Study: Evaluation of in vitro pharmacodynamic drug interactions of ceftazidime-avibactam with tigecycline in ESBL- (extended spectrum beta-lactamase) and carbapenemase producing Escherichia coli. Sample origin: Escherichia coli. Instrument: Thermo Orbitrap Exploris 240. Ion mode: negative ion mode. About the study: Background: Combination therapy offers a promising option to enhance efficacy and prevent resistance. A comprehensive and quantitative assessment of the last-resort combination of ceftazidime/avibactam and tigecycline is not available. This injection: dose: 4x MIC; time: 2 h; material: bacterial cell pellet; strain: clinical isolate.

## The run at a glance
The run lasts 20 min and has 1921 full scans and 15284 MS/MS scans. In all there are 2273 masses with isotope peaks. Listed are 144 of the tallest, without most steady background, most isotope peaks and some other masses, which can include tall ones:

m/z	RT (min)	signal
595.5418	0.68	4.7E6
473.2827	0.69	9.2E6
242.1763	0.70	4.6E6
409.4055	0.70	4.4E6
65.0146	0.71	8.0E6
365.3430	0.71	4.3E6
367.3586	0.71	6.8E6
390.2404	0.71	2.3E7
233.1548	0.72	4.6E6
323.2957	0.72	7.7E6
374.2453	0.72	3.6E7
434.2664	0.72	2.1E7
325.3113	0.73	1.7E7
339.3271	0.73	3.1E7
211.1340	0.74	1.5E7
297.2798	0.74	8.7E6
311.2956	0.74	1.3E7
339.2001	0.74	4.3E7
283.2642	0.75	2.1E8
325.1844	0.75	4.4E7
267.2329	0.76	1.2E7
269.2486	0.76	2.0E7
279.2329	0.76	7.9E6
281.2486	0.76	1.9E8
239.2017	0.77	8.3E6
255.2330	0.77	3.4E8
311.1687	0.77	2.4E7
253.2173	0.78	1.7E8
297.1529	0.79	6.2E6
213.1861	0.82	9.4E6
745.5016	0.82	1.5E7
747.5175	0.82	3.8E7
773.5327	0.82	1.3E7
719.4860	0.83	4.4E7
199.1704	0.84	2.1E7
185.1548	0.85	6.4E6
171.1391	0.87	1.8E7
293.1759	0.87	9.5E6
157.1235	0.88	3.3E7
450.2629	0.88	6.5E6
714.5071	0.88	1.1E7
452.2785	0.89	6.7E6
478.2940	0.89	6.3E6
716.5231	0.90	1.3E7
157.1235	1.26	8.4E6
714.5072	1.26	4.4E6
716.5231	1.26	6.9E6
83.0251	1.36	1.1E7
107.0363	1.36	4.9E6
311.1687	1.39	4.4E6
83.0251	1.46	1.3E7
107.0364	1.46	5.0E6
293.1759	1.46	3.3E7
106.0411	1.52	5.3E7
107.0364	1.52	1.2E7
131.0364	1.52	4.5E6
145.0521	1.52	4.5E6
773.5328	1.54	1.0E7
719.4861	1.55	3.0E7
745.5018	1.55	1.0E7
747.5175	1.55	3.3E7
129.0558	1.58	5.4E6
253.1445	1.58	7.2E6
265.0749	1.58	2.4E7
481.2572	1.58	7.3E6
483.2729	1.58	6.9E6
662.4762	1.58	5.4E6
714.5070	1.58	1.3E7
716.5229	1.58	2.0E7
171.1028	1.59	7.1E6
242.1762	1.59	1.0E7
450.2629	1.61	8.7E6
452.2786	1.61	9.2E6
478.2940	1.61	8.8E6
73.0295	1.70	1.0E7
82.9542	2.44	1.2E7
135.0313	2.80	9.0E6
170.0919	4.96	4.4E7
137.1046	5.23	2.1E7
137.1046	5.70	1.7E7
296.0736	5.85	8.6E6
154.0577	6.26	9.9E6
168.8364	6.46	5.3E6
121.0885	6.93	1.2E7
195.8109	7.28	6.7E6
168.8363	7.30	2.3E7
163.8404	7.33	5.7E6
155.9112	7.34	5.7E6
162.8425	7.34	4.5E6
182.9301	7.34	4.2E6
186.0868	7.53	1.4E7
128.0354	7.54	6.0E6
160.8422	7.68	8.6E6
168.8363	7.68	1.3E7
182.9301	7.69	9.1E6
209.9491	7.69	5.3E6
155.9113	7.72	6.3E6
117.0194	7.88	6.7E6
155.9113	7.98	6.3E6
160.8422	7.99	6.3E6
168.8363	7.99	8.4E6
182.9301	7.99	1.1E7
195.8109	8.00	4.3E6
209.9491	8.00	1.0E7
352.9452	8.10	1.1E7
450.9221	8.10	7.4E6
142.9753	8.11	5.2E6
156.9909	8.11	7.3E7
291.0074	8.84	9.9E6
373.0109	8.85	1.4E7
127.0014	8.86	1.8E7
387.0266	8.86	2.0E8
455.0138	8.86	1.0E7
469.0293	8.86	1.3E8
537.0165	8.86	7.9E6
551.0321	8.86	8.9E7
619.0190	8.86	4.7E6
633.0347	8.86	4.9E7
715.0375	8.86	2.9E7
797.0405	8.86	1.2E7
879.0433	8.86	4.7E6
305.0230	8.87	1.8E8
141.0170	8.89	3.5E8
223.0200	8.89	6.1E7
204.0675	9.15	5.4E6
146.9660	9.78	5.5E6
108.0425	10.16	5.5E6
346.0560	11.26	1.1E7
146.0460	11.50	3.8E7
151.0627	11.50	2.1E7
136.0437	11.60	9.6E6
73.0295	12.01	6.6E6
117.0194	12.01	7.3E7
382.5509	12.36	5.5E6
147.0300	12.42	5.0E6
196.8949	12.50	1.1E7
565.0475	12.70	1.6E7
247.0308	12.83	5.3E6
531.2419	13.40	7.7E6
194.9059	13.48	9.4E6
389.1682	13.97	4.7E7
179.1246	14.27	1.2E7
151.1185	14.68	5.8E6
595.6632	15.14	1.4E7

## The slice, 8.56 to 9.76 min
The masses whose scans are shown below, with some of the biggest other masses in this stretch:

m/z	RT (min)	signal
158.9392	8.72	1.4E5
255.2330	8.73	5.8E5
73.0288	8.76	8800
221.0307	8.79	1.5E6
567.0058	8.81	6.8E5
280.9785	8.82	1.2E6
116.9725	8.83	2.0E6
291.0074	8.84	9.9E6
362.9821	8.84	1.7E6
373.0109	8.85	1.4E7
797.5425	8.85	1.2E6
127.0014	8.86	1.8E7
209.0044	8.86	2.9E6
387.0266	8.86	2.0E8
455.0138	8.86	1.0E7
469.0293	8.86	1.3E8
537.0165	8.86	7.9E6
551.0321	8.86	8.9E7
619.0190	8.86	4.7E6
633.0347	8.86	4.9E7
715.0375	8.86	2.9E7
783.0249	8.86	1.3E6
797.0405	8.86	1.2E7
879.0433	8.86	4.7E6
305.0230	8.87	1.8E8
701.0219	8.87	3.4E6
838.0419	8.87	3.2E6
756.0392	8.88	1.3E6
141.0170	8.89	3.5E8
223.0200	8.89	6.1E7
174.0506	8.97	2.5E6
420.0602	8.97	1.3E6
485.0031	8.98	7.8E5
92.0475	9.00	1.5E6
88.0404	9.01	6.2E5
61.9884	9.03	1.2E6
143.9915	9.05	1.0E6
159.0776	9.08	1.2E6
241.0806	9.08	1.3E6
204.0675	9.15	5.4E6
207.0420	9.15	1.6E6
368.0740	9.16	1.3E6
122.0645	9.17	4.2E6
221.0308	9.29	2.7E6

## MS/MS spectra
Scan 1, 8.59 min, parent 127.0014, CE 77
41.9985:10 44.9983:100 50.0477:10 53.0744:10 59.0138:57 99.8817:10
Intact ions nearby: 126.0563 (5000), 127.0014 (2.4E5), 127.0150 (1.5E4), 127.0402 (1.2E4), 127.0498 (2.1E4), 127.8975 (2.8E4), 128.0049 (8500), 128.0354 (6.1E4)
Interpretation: Reads as salt cluster ion (C3H4O4Na-). Estimated probability 0.97.

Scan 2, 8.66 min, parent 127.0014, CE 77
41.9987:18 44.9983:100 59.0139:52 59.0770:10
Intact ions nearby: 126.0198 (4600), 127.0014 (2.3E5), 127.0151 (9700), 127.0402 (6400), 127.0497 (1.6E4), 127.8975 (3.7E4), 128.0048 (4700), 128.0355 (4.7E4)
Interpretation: Reads as salt cluster ion (C3H4O4Na-). Estimated probability 0.97.

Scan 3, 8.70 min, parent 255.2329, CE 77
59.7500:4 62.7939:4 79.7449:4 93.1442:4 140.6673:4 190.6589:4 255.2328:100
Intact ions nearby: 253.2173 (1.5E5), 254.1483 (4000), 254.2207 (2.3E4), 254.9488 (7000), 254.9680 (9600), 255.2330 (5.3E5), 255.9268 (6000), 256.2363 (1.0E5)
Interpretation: Best ion formula, uncertain: C16H31O2-. This scan alone may not settle the call.

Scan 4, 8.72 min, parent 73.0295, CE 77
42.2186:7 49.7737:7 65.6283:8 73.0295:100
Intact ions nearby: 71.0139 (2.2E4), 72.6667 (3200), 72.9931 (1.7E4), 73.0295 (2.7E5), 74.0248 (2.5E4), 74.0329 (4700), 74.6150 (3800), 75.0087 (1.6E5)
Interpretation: Best ion formula, uncertain: C3H5O2-. This scan alone may not settle the call.

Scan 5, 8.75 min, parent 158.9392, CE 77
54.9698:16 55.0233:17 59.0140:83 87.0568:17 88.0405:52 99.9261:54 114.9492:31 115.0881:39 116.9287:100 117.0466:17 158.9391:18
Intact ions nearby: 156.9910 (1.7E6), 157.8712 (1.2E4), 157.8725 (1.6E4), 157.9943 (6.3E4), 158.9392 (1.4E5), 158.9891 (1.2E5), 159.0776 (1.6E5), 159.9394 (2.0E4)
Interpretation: Reads as inorganic or metal-containing ion. This scan alone may not settle the call. Estimated probability 0.78. The spectrum may be mixed.

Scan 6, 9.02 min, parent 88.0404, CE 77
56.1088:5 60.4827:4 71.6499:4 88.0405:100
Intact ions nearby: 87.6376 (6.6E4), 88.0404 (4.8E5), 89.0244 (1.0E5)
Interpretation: Ion formula C3H6NO2-; adduct and structure open. This scan alone may not settle the call.

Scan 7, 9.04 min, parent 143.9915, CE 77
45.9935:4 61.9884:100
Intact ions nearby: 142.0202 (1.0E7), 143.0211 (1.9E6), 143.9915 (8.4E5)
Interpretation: Reads as salt cluster ion (C2H3NO5Na-). Estimated probability 0.97.

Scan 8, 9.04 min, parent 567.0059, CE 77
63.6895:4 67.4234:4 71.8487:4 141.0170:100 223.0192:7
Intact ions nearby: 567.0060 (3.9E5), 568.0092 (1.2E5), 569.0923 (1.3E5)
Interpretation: Reads as salt cluster ion (C12H21O16PNa5-). Estimated probability 0.75.

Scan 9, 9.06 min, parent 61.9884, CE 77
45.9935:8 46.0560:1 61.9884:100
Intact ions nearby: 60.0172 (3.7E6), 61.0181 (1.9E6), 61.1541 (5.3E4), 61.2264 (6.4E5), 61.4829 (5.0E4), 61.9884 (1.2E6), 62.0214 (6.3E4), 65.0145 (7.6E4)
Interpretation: Ion formula NO3-; adduct and structure open. Possibly formed in the source.

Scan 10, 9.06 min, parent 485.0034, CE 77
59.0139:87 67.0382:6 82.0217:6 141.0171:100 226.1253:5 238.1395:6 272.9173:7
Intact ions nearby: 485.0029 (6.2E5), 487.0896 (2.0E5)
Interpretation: Reads as salt cluster ion (C10H18O14PNa4-). Estimated probability 0.70.

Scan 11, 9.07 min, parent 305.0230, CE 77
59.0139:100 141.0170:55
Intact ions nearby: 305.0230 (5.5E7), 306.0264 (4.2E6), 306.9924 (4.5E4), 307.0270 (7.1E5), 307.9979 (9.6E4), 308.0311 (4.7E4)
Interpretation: Reads as salt cluster ion (C8H12O8Na3-). Estimated probability 0.97.

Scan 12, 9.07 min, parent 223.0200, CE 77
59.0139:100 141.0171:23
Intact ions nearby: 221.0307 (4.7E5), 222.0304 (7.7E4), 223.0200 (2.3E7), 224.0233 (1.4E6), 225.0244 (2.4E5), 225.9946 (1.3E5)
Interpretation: Reads as salt cluster ion (C6H9O6Na2-). Estimated probability 0.97.

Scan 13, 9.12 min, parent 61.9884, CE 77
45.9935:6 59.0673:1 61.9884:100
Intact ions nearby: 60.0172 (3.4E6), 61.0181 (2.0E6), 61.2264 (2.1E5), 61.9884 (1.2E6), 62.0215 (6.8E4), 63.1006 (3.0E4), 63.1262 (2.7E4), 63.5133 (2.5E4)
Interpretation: Ion formula NO3-; adduct and structure open. Possibly formed in the source.

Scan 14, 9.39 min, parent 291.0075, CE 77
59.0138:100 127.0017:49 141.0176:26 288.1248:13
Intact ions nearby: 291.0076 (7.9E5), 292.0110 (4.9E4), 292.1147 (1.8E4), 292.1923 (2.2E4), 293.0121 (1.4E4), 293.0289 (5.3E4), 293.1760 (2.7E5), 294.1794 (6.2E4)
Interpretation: Ion formula C7H14Cl2N2O4P-; adduct and structure open. This scan alone may not settle the call.

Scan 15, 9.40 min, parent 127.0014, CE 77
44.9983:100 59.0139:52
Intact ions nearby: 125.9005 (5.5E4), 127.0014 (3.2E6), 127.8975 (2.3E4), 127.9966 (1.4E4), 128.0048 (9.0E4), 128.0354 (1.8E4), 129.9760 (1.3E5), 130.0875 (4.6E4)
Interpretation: Reads as salt cluster ion (C3H4O4Na-). Estimated probability 0.97.

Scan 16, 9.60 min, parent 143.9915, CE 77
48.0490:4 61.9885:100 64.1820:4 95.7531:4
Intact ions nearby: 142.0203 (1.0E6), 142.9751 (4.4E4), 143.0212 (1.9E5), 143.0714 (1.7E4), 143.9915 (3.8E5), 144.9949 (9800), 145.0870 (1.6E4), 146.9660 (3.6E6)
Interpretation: Reads as salt cluster ion (C2H3NO5Na-). This scan alone may not settle the call. Estimated probability 0.95.

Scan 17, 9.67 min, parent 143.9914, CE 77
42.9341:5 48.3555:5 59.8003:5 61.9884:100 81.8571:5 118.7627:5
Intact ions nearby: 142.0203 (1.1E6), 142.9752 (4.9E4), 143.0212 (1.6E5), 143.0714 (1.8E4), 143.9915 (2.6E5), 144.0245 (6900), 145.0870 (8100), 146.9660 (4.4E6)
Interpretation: Reads as salt cluster ion (C2H3NO5Na-). This scan alone may not settle the call. Estimated probability 0.95.

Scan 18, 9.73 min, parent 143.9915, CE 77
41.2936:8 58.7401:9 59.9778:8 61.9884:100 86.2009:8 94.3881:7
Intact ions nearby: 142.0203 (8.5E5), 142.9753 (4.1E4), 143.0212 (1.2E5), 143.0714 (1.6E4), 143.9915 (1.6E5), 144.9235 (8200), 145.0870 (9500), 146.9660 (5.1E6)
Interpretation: Reads as salt cluster ion (C2H3NO5Na-). This scan alone may not settle the call. Estimated probability 0.95.

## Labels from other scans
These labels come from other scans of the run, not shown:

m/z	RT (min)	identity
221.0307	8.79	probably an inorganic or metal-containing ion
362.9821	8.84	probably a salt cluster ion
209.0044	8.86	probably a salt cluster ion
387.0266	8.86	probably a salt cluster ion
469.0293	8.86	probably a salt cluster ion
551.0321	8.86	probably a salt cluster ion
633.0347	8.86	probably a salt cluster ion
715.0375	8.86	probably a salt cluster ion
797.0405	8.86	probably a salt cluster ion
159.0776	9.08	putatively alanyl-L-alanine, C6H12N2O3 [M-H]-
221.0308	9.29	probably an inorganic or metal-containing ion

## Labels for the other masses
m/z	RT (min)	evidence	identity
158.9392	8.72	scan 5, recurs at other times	probably an inorganic or metal-containing ion (perhaps background, or a peak's tail)
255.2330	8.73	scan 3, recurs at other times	tentatively C16H31O2- (perhaps background, or a peak's tail)
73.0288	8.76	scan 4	tentatively C3H5O2-
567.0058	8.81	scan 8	probably a salt cluster ion
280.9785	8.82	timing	probably [M+Cl]- of the molecule that gives 291.0074 (C6H13Cl2N2O2P)
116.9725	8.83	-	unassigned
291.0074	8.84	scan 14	probably C7H14Cl2N2O4P-, which with 305.0230 and 280.9785 fits [M+HCOO]- of C6H13Cl2N2O2P
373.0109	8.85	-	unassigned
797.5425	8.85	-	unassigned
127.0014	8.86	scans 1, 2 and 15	probably a salt cluster ion
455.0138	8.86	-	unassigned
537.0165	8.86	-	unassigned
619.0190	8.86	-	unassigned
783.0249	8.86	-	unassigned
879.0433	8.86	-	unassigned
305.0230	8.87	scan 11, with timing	probably [M+CH3COO]- of the molecule that gives 291.0074 (C6H13Cl2N2O2P)
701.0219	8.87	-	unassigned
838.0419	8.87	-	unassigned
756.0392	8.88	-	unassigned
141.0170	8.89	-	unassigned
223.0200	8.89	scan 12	probably a salt cluster ion
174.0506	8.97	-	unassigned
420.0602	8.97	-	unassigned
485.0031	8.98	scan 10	probably a salt cluster ion
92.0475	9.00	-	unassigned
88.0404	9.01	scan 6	probably C3H6NO2-
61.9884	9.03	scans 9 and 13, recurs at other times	probably NO3- (perhaps background, or a peak's tail)
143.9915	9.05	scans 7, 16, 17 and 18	probably a salt cluster ion
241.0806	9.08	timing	probably [M-H+CH3COONa]- of the molecule that gives 159.0776 (putatively alanyl-L-alanine)
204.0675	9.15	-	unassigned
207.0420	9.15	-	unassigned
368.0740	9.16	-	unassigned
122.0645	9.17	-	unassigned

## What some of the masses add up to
- At 8.84 min, 3 masses probably come from one molecule, C6H13Cl2N2O2P: 291.0074 [M+HCOO]-, 305.0230 [M+CH3COO]- and 280.9785 [M+Cl]-.
- At 9.08 min, 2 masses probably come from one molecule, putatively alanyl-L-alanine (C6H12N2O3): 159.0776 [M-H]- and 241.0806 [M-H+CH3COONa]-.